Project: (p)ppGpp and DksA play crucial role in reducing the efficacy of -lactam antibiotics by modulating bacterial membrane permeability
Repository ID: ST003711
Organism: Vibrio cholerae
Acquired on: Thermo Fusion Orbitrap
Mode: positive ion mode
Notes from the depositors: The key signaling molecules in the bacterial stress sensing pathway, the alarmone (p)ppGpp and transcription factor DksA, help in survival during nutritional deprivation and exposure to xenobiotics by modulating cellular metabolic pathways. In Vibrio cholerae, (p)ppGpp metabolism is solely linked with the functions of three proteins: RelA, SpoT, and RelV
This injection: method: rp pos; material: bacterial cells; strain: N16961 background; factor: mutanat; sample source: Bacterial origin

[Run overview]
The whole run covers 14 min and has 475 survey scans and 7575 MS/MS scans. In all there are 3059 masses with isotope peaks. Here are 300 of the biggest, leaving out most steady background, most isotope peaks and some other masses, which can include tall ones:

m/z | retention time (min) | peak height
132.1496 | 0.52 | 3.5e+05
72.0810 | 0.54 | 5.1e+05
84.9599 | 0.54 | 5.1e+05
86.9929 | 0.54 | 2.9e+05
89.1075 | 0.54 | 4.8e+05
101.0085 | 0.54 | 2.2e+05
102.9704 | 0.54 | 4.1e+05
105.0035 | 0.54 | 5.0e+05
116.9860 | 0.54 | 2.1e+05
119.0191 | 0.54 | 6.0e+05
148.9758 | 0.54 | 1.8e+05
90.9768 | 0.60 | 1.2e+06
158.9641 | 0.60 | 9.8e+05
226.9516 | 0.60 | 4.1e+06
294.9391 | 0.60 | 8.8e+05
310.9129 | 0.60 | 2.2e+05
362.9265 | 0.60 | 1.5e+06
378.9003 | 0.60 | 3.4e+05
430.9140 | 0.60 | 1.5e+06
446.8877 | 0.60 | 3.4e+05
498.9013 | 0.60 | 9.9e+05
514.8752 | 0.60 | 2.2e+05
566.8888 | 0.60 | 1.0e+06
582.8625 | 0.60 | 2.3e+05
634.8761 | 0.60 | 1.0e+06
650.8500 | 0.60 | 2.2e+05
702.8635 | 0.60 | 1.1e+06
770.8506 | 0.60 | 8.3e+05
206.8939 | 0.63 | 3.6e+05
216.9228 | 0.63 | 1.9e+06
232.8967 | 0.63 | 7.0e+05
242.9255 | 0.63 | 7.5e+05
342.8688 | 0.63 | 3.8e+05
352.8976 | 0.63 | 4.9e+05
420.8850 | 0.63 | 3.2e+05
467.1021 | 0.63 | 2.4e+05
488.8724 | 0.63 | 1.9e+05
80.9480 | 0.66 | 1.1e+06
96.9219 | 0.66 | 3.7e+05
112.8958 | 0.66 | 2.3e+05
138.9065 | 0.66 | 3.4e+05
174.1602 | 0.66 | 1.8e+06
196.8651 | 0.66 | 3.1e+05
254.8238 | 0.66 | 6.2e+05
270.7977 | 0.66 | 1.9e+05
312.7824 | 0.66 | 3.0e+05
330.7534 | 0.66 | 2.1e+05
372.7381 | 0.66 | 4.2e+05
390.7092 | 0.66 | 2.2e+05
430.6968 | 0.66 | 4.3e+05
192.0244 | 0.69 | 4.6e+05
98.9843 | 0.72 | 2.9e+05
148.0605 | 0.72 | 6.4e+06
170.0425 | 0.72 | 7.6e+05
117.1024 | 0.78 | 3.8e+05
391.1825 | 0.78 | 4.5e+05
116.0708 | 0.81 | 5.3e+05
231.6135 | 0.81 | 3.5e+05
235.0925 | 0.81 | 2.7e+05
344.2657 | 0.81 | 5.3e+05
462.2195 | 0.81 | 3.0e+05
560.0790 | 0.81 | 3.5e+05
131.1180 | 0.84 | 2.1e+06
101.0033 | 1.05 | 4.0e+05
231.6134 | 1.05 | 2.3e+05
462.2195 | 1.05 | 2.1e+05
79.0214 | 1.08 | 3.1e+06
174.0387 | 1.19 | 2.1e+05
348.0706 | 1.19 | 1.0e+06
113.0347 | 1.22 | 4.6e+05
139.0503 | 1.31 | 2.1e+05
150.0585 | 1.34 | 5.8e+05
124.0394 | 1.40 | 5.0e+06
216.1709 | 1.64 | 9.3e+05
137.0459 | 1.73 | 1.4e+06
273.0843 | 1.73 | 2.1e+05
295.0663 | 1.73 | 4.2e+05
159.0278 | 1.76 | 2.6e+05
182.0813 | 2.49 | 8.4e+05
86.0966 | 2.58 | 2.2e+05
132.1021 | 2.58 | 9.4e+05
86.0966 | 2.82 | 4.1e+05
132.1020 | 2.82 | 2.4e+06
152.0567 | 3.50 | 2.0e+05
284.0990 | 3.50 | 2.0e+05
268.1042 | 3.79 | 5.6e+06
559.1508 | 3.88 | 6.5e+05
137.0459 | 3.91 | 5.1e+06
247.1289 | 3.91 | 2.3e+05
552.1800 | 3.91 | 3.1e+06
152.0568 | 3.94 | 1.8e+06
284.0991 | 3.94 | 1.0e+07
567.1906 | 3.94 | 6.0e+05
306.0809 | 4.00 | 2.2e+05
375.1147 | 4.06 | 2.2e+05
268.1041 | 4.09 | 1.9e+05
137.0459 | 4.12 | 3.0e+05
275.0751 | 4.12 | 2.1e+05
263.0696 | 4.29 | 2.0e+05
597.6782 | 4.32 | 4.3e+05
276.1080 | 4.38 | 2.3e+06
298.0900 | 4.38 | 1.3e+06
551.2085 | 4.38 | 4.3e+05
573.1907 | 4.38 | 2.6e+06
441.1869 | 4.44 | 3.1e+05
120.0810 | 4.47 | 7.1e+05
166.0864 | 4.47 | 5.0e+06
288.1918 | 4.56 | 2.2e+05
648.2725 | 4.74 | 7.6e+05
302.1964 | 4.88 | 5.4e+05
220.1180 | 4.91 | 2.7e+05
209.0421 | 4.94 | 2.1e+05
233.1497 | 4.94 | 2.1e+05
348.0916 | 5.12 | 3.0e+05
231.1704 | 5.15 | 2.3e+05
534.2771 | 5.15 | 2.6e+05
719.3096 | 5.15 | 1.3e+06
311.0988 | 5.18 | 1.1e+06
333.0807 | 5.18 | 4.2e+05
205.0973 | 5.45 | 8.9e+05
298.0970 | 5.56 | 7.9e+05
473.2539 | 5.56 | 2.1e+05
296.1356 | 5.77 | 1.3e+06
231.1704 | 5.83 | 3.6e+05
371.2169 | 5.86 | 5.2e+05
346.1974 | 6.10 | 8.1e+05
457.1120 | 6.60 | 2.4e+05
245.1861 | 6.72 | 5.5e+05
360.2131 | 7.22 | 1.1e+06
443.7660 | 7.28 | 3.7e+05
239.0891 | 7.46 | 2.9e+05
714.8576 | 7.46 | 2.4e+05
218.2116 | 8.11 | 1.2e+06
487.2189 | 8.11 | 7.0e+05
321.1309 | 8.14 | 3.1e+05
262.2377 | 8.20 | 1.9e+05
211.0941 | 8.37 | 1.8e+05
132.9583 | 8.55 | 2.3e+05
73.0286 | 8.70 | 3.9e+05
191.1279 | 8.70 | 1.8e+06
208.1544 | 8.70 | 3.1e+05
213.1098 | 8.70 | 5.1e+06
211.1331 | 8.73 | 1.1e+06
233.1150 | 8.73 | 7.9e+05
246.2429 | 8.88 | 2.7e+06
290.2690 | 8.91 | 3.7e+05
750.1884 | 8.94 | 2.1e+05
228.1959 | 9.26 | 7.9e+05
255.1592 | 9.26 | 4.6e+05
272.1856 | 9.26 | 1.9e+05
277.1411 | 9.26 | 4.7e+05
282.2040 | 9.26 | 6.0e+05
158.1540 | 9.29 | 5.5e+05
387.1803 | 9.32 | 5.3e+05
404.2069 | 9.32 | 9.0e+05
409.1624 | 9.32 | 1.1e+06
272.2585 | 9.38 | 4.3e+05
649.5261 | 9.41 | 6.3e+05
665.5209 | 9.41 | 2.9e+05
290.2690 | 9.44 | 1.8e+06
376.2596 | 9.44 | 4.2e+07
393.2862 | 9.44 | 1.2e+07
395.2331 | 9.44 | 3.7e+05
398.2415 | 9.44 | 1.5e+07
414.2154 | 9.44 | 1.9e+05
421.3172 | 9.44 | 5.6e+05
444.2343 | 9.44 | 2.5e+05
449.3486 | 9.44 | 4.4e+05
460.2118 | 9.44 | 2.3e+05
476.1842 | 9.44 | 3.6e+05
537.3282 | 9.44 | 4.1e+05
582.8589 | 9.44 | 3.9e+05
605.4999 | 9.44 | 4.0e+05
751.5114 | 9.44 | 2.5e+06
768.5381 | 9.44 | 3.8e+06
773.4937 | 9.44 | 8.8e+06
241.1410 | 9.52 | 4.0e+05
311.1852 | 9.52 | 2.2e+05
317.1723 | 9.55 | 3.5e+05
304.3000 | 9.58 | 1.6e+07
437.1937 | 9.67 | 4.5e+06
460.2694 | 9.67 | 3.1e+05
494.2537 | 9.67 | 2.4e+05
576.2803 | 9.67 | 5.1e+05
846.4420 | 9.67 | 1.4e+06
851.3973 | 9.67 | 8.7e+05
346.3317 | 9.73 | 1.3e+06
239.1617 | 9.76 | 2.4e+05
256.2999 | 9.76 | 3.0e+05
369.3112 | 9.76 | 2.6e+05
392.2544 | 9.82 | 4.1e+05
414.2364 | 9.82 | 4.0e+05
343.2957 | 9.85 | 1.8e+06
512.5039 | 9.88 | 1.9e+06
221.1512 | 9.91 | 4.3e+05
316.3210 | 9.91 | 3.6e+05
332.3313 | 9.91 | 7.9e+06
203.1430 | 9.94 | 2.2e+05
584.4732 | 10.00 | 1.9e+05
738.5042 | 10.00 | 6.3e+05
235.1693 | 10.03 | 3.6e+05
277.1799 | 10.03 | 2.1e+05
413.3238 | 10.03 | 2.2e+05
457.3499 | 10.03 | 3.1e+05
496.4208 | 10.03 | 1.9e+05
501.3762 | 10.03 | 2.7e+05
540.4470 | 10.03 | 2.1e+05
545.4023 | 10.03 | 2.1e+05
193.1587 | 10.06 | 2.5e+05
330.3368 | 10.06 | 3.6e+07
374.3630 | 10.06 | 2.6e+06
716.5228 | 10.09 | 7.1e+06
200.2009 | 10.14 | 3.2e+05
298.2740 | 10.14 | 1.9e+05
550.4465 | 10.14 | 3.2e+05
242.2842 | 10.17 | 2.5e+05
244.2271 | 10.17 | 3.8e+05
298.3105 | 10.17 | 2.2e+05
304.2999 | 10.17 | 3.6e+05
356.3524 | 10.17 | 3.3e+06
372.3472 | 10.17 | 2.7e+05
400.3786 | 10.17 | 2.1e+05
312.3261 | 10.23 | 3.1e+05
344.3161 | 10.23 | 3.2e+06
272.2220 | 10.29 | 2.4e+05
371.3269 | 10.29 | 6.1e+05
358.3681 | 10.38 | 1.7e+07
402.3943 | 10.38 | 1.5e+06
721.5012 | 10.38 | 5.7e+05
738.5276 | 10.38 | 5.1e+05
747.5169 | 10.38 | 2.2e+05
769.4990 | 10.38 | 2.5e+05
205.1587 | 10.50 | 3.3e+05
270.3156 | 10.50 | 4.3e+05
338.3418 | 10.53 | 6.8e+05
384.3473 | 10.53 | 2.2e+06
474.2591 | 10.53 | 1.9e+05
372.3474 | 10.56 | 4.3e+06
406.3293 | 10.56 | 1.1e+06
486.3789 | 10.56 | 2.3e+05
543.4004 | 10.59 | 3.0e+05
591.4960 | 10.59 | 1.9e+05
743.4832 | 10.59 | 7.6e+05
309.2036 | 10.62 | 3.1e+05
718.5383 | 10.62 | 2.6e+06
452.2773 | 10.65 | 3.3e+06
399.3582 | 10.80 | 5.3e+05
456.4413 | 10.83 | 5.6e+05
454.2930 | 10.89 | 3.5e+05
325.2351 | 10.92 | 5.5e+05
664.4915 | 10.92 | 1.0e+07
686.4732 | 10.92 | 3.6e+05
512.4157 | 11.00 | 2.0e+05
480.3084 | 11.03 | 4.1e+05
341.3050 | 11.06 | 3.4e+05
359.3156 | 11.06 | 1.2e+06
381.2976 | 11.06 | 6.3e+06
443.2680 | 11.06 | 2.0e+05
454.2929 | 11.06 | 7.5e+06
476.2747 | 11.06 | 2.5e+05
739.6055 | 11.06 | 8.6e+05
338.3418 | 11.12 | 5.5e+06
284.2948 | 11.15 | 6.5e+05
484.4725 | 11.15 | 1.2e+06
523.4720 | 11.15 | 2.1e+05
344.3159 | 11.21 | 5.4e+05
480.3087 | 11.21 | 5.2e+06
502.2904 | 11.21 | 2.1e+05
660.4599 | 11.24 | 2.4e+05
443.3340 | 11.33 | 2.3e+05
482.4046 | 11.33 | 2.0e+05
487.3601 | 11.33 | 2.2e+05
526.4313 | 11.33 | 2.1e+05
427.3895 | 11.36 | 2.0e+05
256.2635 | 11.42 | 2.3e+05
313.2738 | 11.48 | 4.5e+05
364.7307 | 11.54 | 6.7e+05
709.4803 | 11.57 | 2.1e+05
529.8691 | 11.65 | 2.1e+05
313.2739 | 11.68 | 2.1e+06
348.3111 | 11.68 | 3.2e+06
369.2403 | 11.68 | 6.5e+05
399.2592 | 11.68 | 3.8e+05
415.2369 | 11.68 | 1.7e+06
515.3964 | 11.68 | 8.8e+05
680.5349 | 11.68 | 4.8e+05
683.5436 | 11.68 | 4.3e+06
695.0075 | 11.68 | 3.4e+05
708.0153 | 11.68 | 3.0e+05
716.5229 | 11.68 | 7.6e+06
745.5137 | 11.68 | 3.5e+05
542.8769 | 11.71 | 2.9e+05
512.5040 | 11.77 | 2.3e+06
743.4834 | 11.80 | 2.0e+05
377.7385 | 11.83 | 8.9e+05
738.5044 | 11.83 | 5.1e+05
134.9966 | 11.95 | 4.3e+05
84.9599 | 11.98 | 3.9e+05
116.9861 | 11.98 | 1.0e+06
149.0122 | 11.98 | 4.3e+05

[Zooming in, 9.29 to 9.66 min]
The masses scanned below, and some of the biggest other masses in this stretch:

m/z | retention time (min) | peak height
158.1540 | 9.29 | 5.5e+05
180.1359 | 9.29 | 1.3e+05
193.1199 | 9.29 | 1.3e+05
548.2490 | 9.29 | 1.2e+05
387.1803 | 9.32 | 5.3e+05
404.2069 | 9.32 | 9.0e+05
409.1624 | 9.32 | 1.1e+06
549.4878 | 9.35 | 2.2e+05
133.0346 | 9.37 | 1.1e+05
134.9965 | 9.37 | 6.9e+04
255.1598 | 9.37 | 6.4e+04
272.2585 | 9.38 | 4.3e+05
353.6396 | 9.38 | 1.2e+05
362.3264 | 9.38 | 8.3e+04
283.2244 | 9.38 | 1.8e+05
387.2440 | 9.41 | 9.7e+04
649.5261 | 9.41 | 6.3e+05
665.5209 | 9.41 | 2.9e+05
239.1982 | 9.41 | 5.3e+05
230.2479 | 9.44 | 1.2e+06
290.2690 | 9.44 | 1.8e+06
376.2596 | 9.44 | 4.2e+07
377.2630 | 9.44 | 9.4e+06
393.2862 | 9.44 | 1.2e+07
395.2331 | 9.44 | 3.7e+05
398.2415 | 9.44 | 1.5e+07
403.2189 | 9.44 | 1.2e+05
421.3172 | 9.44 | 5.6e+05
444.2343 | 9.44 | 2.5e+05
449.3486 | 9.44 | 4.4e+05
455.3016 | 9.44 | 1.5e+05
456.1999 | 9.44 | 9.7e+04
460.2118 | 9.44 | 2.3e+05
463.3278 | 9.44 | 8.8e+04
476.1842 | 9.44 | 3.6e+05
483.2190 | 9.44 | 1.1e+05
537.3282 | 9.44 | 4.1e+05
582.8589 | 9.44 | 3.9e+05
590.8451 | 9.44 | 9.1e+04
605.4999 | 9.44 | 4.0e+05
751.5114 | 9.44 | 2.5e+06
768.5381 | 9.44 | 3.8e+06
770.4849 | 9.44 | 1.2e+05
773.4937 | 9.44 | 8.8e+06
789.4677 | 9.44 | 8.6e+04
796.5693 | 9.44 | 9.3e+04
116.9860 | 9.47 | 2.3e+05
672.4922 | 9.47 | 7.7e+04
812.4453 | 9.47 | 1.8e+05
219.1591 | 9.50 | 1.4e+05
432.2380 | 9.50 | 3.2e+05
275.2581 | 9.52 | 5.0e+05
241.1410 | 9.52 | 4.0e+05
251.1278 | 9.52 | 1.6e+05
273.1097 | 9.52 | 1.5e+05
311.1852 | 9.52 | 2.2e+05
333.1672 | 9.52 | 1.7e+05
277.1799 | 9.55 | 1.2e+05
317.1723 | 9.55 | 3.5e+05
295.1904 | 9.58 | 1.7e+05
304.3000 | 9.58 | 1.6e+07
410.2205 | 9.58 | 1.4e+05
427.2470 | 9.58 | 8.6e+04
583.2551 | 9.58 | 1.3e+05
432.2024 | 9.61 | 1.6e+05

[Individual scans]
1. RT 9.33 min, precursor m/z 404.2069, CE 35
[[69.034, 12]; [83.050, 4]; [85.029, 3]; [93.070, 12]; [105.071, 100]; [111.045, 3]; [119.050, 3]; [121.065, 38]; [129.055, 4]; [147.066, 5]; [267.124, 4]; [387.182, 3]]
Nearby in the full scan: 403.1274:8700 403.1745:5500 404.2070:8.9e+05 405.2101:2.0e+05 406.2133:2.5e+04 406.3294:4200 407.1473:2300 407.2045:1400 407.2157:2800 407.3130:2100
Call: C22H30NO6+; most likely C22H26O6 as [M+NH4]+. No structure assigned. Estimated probability 0.98.
Peak formulas, by exact mass:
  m/z 69.034 C4H5O+
  m/z 83.050 C5H7O+
  m/z 93.070 C7H9+
  m/z 105.071 C8H9+
  m/z 121.065 C8H9O+
  m/z 129.055 C6H9O3+
  m/z 147.066 C6H11O4+
Structure candidates for C22H26O6 [M+NH4]+, most likely first:
  0.47 Cc1ccc(C2OC3COC(c4ccc(C)cc4)OC3C(C(O)CO)O2)cc1
  0.09 Cc1ccc(C2OCC(C(O)C(O)C3COC(c4ccc(C)cc4)O3)O2)cc1
  0.04 Cc1ccccc1C1OC2COC(c3ccccc3C)OC2C(C(O)CO)O1
  0.03 Cc1ccc(C2OCC(C3OC(c4ccc(C)cc4)OC3C(O)CO)O2)cc1
  0.37 something else

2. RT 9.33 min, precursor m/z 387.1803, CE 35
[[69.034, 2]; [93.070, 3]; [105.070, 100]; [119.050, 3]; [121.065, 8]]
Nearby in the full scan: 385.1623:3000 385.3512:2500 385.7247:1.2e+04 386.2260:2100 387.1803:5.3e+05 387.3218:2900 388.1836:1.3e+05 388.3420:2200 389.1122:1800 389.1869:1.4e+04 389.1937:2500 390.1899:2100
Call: Appears at about the same time as scan 1, and the two masses fit one molecule, C22H26O6, as [M+NH4]+ there and [M+H]+ here. The ion is then C22H27O6+.
Peak formulas, by exact mass:
  m/z 105.070 C8H9+
  m/z 121.065 C8H9O+

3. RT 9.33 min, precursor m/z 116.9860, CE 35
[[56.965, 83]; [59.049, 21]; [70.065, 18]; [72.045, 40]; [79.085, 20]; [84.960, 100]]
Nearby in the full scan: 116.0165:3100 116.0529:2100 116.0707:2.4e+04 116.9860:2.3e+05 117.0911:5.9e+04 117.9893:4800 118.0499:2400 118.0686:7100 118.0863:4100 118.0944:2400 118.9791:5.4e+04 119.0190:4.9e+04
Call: Reads as inorganic or metal-containing ion. This scan alone may not settle the call. Estimated probability 0.78.

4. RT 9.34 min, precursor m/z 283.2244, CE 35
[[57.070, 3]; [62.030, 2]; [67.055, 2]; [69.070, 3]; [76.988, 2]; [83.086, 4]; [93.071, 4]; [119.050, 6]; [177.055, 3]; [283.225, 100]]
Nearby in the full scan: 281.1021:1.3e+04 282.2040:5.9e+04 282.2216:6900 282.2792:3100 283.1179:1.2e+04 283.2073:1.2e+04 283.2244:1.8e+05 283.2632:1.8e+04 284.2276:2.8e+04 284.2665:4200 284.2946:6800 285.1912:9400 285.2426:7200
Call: C15H32NaO3+; most likely C15H32O3 as [M+Na]+. No structure assigned. This ion alone may not settle the call. Estimated probability 0.90.
Peak formulas, by exact mass:
  m/z 57.070 C4H9+
  m/z 67.055 C5H7+
  m/z 69.070 C5H9+
  m/z 83.086 C6H11+
  m/z 93.071 C7H9+
  m/z 283.225 precursor

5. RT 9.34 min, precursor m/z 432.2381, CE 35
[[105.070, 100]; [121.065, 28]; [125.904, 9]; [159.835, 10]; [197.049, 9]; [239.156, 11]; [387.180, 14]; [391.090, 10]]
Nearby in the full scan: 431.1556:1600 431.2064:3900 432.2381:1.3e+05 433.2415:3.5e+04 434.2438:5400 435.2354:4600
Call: Tentative composition C24H34NO6+. Estimated probability 0.58.
Peak formulas, by exact mass:
  m/z 105.070 C8H9+
  m/z 121.065 C8H9O+

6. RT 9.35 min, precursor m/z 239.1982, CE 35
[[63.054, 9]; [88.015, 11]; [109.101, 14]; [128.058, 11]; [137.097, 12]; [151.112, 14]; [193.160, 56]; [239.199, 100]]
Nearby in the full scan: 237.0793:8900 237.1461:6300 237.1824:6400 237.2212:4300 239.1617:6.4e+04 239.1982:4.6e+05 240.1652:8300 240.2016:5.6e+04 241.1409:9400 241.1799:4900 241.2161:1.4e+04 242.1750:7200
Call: Not annotated.

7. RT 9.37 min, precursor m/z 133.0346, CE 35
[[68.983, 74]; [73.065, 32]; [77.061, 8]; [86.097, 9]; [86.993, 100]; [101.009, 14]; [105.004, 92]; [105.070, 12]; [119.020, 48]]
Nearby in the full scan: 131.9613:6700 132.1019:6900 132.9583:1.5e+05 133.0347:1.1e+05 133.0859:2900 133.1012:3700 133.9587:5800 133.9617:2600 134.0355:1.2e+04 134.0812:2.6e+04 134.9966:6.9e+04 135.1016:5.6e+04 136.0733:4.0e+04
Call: Reads as magnesium adduct ion (MgC3H9O4+). Estimated probability 0.97. The spectrum may be mixed.

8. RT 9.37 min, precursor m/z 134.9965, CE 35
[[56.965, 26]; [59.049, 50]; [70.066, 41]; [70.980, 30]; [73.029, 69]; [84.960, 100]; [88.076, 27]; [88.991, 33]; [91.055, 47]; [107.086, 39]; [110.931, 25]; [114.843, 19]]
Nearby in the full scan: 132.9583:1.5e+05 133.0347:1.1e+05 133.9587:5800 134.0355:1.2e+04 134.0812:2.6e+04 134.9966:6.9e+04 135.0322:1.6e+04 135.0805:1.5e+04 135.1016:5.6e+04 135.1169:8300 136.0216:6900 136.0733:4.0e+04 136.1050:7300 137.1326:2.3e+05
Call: Reads as metal adduct ion. This scan alone may not settle the call. Estimated probability 0.83. The spectrum may be mixed.

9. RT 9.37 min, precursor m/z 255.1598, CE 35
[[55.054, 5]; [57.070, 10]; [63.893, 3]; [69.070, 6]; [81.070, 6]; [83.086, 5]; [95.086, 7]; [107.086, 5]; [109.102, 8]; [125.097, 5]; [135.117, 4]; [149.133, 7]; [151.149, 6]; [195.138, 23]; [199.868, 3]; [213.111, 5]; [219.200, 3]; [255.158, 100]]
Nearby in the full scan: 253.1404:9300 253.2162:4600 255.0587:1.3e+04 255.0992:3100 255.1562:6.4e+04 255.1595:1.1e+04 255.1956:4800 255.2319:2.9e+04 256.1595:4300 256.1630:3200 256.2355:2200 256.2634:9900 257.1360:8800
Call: Neutral losses: C2H4O2 to 195.138, C6H10O4 to 109.102. Formula candidates: C14H23O4+ 0.59. Top candidate: [M+H]+ of C14H22O4. Assuming C14H23O4+: assigned ions: 195.138 C12H19O2+, 151.149 C11H19+, 149.133 C11H17+, 135.117 C10H15+, 125.097 C8H13O+, 109.102 C8H13+, 107.086 C8H11+, 95.086 C7H11+, 83.086 C6H11+, 81.070 C6H9+, 69.070 C5H9+, 57.070 C4H9+, 55.054 C4H7+. The spectrum may be mixed.

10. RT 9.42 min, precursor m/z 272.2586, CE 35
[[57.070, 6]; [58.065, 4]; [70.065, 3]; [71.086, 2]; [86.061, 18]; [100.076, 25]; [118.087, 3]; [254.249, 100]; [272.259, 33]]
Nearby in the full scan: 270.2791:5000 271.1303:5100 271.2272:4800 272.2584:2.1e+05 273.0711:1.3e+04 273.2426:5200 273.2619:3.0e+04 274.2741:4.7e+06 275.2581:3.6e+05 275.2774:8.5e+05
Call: C16H34NO2+; most likely C16H33NO2 as [M+H]+. No structure assigned. Estimated probability 0.80.
Peak formulas, by exact mass:
  m/z 57.070 C4H9+
  m/z 58.065 C3H8N+
  m/z 86.061 C4H8NO+
  m/z 100.076 C5H10NO+
  m/z 254.249 C16H32NO+ (loss of H2O)
  m/z 272.259 precursor
Structure candidates for C16H33NO2 [M+H]+, most likely first:
  0.11 CCCCCCCCCCCCN1CCOC(O)C1 (in silico)
  0.89 something else

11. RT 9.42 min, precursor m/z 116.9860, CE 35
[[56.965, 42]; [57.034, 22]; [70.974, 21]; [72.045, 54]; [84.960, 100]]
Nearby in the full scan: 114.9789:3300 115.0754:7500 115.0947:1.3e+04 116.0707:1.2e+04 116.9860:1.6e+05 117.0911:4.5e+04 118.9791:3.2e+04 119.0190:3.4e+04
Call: Reads as inorganic or metal-containing ion. Estimated probability 0.65.

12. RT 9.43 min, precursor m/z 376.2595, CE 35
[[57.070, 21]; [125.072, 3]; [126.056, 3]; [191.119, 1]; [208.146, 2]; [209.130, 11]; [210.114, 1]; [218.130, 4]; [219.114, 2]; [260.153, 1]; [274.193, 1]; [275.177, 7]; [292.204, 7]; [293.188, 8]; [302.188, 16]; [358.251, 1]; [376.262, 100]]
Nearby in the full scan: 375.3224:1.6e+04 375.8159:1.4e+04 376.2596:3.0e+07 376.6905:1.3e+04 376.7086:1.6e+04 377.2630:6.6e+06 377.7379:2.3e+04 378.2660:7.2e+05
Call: The ion is C21H34N3O3+. Estimated probability 0.97. Class: Benzene and substituted derivatives.
Peak formulas, by exact mass:
  m/z 57.070 C4H9+
  m/z 125.072 C6H9N2O+
  m/z 126.056 C6H8NO2+
  m/z 191.119 C11H15N2O+
  m/z 208.146 C11H18N3O+
  m/z 209.130 C11H17N2O2+
  m/z 210.114 C11H16NO3+
  m/z 218.130 C12H16N3O+
  m/z 219.114 C12H15N2O2+
  m/z 275.177 C16H23N2O2+
  m/z 292.204 C16H26N3O2+ (loss of C5H8O)
  m/z 293.188 C16H25N2O3+ (loss of C5H9N)
  m/z 302.188 C17H24N3O2+ (loss of C4H10O)
  m/z 358.251 C21H32N3O2+ (loss of H2O)
  m/z 376.262 precursor

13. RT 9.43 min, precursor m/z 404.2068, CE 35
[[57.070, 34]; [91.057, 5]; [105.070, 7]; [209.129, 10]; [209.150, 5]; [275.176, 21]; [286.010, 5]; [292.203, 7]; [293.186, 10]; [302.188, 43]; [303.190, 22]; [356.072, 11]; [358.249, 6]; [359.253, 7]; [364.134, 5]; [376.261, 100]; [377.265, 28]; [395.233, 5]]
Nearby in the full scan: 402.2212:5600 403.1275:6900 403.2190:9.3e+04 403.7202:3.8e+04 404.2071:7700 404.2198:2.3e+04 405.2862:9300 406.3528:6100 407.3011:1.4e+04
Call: Tentative composition C22H30NO6+. This ion alone may not settle the call. The spectrum may be mixed.

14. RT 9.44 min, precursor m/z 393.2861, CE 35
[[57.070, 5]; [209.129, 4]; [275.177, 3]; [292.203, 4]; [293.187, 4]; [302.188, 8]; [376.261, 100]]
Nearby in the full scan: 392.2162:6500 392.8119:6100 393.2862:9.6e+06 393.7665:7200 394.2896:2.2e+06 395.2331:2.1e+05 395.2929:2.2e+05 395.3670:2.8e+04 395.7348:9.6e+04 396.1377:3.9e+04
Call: Comes out with scan 12, and the two masses fit one molecule, C21H33N3O3, as [M+H]+ there and [M+NH4]+ here. Tentatively CC(C)(C)C(=O)Nc1cc(NC(=O)C(C)(C)C)cc(NC(=O)C(C)(C)C)c1 (C21H33N3O3, [M+NH4]+). Estimated probability 0.66. Class: Benzene and substituted derivatives.
Peak formulas, by exact mass:
  m/z 57.070 C4H9+
  m/z 209.129 C11H17N2O2+
  m/z 293.187 C16H25N2O3+
  m/z 376.261 C21H34N3O3+ (loss of NH3)
Structure candidates for C21H33N3O3 [M+NH4]+, most likely first:
  0.66 CC(C)(C)C(=O)Nc1cc(NC(=O)C(C)(C)C)cc(NC(=O)C(C)(C)C)c1
  0.05 N-[3,5-bis(2-methylbutanoylamino)phenyl]-2-methylbutanamide, CCC(C)C(=O)Nc1cc(NC(=O)C(C)CC)cc(NC(=O)C(C)CC)c1
  0.29 something else

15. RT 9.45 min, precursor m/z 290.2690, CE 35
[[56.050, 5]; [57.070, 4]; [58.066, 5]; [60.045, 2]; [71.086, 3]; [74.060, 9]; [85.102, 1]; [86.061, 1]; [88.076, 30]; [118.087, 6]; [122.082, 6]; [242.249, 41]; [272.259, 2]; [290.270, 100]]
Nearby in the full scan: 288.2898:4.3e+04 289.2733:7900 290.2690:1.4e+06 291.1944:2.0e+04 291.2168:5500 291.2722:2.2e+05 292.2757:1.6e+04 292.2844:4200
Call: The ion is C16H36NO3+. Estimated probability 0.99. Class: Organonitrogen compounds.
Peak formulas, by exact mass:
  m/z 56.050 C3H6N+
  m/z 57.070 C4H9+
  m/z 58.066 C3H8N+
  m/z 60.045 C2H6NO+
  m/z 71.086 C5H11+
  m/z 74.060 C3H8NO+
  m/z 88.076 C4H10NO+
  m/z 118.087 C5H12NO2+
  m/z 122.082 C4H12NO3+
  m/z 242.249 C15H32NO+ (loss of CH4O2)
  m/z 272.259 C16H34NO2+ (loss of H2O)
  m/z 290.270 precursor

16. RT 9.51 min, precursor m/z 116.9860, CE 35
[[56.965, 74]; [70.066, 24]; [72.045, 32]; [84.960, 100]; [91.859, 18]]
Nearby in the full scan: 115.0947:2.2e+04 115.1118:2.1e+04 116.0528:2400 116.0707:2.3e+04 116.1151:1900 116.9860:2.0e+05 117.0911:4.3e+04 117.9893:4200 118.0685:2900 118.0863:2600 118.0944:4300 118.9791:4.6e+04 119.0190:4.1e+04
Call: Reads as inorganic or metal-containing ion. Estimated probability 0.80.

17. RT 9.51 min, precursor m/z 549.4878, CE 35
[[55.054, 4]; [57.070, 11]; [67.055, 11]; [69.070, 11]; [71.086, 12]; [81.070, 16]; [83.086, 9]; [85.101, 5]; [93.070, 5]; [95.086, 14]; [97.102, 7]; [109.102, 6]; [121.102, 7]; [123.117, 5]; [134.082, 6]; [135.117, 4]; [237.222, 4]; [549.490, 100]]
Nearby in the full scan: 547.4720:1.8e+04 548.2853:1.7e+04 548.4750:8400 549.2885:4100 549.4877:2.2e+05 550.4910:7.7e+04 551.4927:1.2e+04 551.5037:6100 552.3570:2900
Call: The ion is C35H65O4+. Estimated probability 1.00.
Peak formulas, by exact mass:
  m/z 55.054 C4H7+
  m/z 57.070 C4H9+
  m/z 67.055 C5H7+
  m/z 69.070 C5H9+
  m/z 71.086 C5H11+
  m/z 81.070 C6H9+
  m/z 83.086 C6H11+
  m/z 85.101 C6H13+
  m/z 93.070 C7H9+
  m/z 95.086 C7H11+
  m/z 97.102 C7H13+
  m/z 109.102 C8H13+
  m/z 121.102 C9H13+
  m/z 123.117 C9H15+
  m/z 135.117 C10H15+
  m/z 237.222 C16H29O+
  m/z 549.490 precursor

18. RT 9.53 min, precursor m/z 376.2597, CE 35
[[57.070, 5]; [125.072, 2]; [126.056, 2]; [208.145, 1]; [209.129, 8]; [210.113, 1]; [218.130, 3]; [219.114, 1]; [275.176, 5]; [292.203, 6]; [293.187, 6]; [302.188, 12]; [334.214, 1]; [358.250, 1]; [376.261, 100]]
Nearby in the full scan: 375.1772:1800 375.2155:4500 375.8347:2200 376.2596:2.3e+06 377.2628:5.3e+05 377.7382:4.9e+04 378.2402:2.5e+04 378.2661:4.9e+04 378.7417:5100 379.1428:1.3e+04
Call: Comes out with scan 14, and together they fit one molecule, C21H33N3O3, as [M+NH4]+ there and [M+H]+ here. The ion is then C21H34N3O3+.
Peak formulas, by exact mass:
  m/z 57.070 C4H9+
  m/z 125.072 C6H9N2O+
  m/z 126.056 C6H8NO2+
  m/z 208.145 C11H18N3O+
  m/z 209.129 C11H17N2O2+
  m/z 210.113 C11H16NO3+
  m/z 218.130 C12H16N3O+
  m/z 219.114 C12H15N2O2+
  m/z 275.176 C16H23N2O2+
  m/z 292.203 C16H26N3O2+ (loss of C5H8O)
  m/z 293.187 C16H25N2O3+ (loss of C5H9N)
  m/z 302.188 C17H24N3O2+ (loss of C4H10O)
  m/z 334.214 C18H28N3O3+ (loss of C3H6)
  m/z 358.250 C21H32N3O2+ (loss of H2O)
  m/z 376.261 precursor

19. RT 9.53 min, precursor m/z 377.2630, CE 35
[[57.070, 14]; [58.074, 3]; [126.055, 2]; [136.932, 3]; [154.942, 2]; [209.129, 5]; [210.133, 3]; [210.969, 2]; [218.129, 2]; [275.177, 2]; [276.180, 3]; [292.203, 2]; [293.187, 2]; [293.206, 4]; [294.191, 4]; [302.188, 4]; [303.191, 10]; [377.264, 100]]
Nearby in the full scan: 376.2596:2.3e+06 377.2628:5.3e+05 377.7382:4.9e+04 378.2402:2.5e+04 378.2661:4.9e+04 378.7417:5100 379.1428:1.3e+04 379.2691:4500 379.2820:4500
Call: The ion is C21H34N3O3+. The selected precursor is its M+1 isotope peak.

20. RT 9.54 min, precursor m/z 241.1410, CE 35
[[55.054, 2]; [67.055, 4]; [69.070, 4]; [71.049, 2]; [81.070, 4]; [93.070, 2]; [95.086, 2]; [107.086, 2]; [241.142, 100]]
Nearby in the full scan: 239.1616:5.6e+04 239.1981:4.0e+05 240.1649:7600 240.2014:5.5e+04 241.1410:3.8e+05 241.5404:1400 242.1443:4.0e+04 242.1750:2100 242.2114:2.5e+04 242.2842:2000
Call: C11H22NaO4+; most likely C11H22O4 as [M+Na]+. No structure assigned. This ion alone may not settle the call. Estimated probability 0.92.
Peak formulas, by exact mass:
  m/z 55.054 C4H7+
  m/z 67.055 C5H7+
  m/z 69.070 C5H9+
  m/z 71.049 C4H7O+
  m/z 81.070 C6H9+
  m/z 93.070 C7H9+
  m/z 95.086 C7H11+
  m/z 107.086 C8H11+
  m/z 241.142 precursor

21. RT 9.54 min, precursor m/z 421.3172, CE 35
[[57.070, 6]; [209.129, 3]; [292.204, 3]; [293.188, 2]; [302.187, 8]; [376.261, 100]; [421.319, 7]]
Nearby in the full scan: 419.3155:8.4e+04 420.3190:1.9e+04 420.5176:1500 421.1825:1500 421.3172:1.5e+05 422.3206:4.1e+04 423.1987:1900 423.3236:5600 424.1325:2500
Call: Neutral losses: C2H7N to 376.261. Formula candidates: C23H41N4O3+ 0.84. Top candidate: [M+H]+ of C23H40N4O3. Assuming C23H41N4O3+: peaks explained: 376.261 C21H34N3O3+, 57.070 C4H9+.

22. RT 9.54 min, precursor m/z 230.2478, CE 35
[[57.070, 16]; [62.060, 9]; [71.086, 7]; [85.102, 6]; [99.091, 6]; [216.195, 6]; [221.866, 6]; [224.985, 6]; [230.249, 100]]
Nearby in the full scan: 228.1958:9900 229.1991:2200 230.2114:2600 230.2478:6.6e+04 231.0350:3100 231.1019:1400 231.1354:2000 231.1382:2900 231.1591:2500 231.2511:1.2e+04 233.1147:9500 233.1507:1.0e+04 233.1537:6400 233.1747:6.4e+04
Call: The ion is C14H32NO+. Estimated probability 0.98.
Peak formulas, by exact mass:
  m/z 57.070 C4H9+
  m/z 62.060 C2H8NO+
  m/z 71.086 C5H11+
  m/z 85.102 C6H13+
  m/z 230.249 precursor

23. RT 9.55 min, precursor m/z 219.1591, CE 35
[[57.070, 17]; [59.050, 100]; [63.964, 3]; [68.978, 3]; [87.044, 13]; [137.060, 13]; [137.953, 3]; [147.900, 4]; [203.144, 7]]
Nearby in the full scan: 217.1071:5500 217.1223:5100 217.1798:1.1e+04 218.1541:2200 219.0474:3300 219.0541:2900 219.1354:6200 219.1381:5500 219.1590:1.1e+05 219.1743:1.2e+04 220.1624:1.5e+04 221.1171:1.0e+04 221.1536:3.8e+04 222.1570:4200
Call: Appears at about the same time as scan 20, and the two masses fit one molecule, C11H22O4, as [M+Na]+ there and [M+H]+ here. So this ion is probably C11H23O4+.
Peak formulas, by exact mass:
  m/z 57.070 C4H9+
  m/z 59.050 C3H7O+
  m/z 87.044 C4H7O2+

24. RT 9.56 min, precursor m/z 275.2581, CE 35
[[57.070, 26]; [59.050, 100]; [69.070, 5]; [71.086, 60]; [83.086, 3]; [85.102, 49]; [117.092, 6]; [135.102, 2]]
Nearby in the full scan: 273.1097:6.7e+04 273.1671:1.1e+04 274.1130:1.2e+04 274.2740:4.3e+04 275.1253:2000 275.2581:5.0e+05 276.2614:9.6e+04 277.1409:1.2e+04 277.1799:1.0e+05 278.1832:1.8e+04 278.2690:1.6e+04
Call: C16H35O3+; most likely C16H34O3 as [M+H]+. No structure assigned. Estimated probability 0.99.
Peak formulas, by exact mass:
  m/z 57.070 C4H9+
  m/z 59.050 C3H7O+
  m/z 69.070 C5H9+
  m/z 71.086 C5H11+
  m/z 85.102 C6H13+
  m/z 117.092 C6H13O2+
Structure candidates for C16H34O3 [M+H]+, most likely first:
  0.11 1-(1-decoxypropan-2-yloxy)propan-2-ol, CCCCCCCCCCOCC(C)OCC(C)O
  0.08 CC(C)CCCC(C)CCOCC(C)OCC(C)O (in silico)
  0.81 something else

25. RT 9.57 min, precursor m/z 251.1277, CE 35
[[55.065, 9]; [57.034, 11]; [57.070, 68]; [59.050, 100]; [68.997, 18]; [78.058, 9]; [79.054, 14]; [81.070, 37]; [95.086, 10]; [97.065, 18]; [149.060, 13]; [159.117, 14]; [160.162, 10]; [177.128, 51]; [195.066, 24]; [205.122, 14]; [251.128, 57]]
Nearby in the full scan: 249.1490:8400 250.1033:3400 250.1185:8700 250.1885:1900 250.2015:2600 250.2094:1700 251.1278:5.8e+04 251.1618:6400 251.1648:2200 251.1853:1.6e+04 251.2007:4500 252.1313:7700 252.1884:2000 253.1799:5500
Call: C14H19O4+; most likely C14H18O4 as [M+H]+. No structure assigned. Estimated probability 0.82.
Peak formulas, by exact mass:
  m/z 57.034 C3H5O+
  m/z 57.070 C4H9+
  m/z 59.050 C3H7O+
  m/z 68.997 C3HO2+
  m/z 79.054 C6H7+
  m/z 81.070 C6H9+
  m/z 95.086 C7H11+
  m/z 97.065 C6H9O+
  m/z 149.060 C9H9O2+
  m/z 159.117 C12H15+ (loss of C2H4O4)
  m/z 177.128 C12H17O+ (loss of C2H2O3)
  m/z 195.066 C10H11O4+ (loss of C4H8)
  m/z 205.122 C13H17O2+ (loss of CH2O2)
  m/z 251.128 precursor
Structure candidates for C14H18O4 [M+H]+, most likely first:
  0.15 1,4-ditert-butylfuro[3,4-c]furan-3,6-dione, CC(C)(C)C1=C2C(=O)OC(C(C)(C)C)=C2C(=O)O1
  0.06 C=CC1(C)COC(=O)C12OC(C(C)CC)=CC2=O
  0.06 3,6-ditert-butylfuro[3,2-b]furan-2,5-dione, CC(C)(C)C1=C2OC(=O)C(C(C)(C)C)=C2OC1=O
  0.73 something else

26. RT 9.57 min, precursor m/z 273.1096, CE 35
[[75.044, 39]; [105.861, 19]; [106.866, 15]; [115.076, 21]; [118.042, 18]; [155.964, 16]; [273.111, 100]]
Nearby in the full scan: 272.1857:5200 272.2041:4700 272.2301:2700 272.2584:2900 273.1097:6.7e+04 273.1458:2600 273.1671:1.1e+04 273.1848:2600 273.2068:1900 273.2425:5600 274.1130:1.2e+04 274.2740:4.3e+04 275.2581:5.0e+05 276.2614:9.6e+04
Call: Comes out with scan 25, and together they fit one molecule, C14H18O4, as [M+H]+ there and [M+Na]+ here. The ion is then C14H18NaO4+.
Peak formulas, by exact mass:
  m/z 75.044 C3H7O2+
  m/z 115.076 C6H11O2+
  m/z 118.042 C8H6O+•
  m/z 273.111 precursor

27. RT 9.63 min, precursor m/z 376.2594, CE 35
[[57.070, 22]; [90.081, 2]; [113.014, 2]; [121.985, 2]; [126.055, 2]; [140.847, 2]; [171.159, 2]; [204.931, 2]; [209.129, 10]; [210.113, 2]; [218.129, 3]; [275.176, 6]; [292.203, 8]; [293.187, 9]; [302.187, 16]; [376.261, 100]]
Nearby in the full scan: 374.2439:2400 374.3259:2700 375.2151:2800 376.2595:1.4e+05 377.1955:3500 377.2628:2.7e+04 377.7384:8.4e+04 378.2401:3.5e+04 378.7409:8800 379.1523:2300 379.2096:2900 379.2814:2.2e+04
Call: Elutes with scan 14, and together they fit one molecule, C21H33N3O3, as [M+NH4]+ there and [M+H]+ here. Likely CC(C)(C)C(=O)Nc1cc(NC(=O)C(C)(C)C)cc(NC(=O)C(C)(C)C)c1 (C21H33N3O3, [M+H]+). Estimated probability 0.73. Class: Benzene and substituted derivatives.
Peak formulas, by exact mass:
  m/z 57.070 C4H9+
  m/z 126.055 C6H8NO2+
  m/z 209.129 C11H17N2O2+
  m/z 210.113 C11H16NO3+
  m/z 218.129 C12H16N3O+
  m/z 275.176 C16H23N2O2+
  m/z 292.203 C16H26N3O2+ (loss of C5H8O)
  m/z 293.187 C16H25N2O3+ (loss of C5H9N)
  m/z 302.187 C17H24N3O2+ (loss of C4H10O)
  m/z 376.261 precursor
Structure candidates for C21H33N3O3 [M+H]+, most likely first:
  0.73 CC(C)(C)C(=O)Nc1cc(NC(=O)C(C)(C)C)cc(NC(=O)C(C)(C)C)c1
  0.27 something else

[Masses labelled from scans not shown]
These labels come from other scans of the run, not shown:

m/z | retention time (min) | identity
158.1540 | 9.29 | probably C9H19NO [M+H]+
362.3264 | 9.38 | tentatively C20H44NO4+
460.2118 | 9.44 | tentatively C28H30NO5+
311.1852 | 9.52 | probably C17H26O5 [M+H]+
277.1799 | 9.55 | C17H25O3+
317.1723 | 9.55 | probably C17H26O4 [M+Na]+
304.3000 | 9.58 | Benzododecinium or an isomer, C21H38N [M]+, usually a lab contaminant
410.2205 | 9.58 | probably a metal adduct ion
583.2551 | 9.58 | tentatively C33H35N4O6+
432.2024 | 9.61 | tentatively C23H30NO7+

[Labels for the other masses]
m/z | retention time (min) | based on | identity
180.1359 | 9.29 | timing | probably [M+Na]+ of the molecule that gives 158.1540 (C9H19NO)
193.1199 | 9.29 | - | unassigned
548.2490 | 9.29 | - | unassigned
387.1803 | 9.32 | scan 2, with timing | probably [M+H]+ of the molecule that gives 404.2069 (C22H26O6)
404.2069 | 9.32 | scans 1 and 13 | probably C22H26O6 [M+NH4]+
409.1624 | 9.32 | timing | probably [M+Na]+ of the molecule that gives 404.2069 (C22H26O6)
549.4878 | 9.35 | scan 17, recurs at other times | C35H65O4+ (perhaps background, or a peak's tail)
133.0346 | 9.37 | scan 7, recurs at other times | probably a magnesium adduct ion (perhaps background, or a peak's tail)
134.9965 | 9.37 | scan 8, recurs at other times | probably a metal adduct ion (perhaps background, or a peak's tail)
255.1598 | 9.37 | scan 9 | unassigned
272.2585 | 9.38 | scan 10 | probably C16H33NO2 [M+H]+
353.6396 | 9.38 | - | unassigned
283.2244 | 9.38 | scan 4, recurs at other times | probably C15H32O3 [M+Na]+ (perhaps background, or a peak's tail)
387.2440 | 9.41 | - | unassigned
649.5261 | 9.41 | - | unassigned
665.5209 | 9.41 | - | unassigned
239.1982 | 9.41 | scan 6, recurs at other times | unassigned (perhaps background, or a peak's tail)
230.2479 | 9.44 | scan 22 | C14H32NO+
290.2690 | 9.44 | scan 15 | C16H36NO3+
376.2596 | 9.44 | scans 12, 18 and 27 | likely CC(C)(C)C(=O)Nc1cc(NC(=O)C(C)(C)C)cc(NC(=O)C(C)(C)C)c1, C21H33N3O3 [M+H]+, usually a lab contaminant
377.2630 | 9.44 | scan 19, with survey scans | probably an isotope peak of 376.2596
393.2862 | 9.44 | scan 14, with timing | probably [M+NH4]+ of the molecule that gives 376.2596 (C21H33N3O3), usually a lab contaminant
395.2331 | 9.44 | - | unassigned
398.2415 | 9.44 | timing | probably [M+Na]+ of the molecule that gives 376.2596 (C21H33N3O3), usually a lab contaminant
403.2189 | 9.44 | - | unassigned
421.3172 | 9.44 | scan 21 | unassigned
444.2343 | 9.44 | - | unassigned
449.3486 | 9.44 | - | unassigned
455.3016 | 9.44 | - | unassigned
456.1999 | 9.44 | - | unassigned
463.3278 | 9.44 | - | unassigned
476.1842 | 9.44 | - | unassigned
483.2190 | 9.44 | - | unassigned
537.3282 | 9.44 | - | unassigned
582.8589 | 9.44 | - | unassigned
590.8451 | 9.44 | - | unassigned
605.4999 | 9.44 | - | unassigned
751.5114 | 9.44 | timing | probably [2M+H]+ of the molecule that gives 376.2596 (C21H33N3O3), usually a lab contaminant
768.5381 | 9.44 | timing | probably [2M+NH4]+ of the molecule that gives 376.2596 (C21H33N3O3), usually a lab contaminant
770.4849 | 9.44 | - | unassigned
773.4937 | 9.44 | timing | probably [2M+Na]+ of the molecule that gives 376.2596 (C21H33N3O3), usually a lab contaminant
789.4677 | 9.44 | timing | probably [2M+K]+ of the molecule that gives 376.2596 (C21H33N3O3), usually a lab contaminant
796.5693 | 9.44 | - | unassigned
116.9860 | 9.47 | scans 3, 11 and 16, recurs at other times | probably an inorganic or metal-containing ion (perhaps background, or a peak's tail)
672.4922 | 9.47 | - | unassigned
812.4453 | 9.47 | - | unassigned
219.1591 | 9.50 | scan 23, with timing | probably [M+H]+ of the molecule that gives 241.1410 (C11H22O4)
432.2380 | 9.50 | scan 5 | tentatively C24H34NO6+
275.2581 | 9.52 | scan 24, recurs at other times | probably C16H34O3 [M+H]+ (perhaps background, or a peak's tail)
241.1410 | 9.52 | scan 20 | probably C11H22O4 [M+Na]+
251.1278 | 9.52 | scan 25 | probably C14H18O4 [M+H]+
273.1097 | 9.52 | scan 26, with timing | probably [M+Na]+ of the molecule that gives 251.1278 (C14H18O4)
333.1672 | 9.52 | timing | probably [M+Na]+ of the molecule that gives 311.1852 (C17H26O5)
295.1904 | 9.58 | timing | probably [M+H]+ of the molecule that gives 317.1723 (C17H26O4)
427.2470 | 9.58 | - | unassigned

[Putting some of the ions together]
- At 9.29 min, 2 masses probably come from one molecule, C9H19NO: 158.1540 [M+H]+ and 180.1359 [M+Na]+.
- At 9.32 min, 3 masses probably come from one molecule, C22H26O6: 404.2069 [M+NH4]+, 387.1803 [M+H]+ and 409.1624 [M+Na]+.
- At 9.44 min, 7 masses probably come from one molecule, likely CC(C)(C)C(=O)Nc1cc(NC(=O)C(C)(C)C)cc(NC(=O)C(C)(C)C)c1 (C21H33N3O3), usually a lab contaminant: 376.2596 [M+H]+, 398.2415 [M+Na]+, 393.2862 [M+NH4]+, 751.5114 [2M+H]+, 773.4937 [2M+Na]+, 768.5381 [2M+NH4]+ and 789.4677 [2M+K]+.
- At 9.52 min, 2 masses probably come from one molecule, C11H22O4: 241.1410 [M+Na]+ and 219.1591 [M+H]+.
- At 9.52 min, 2 masses probably come from one molecule, C14H18O4: 251.1278 [M+H]+ and 273.1097 [M+Na]+.
- At 9.52 min, 2 masses probably come from one molecule, C17H26O5: 311.1852 [M+H]+ and 333.1672 [M+Na]+.
- At 9.55 min, 2 masses probably come from one molecule, C17H26O4: 317.1723 [M+Na]+ and 295.1904 [M+H]+.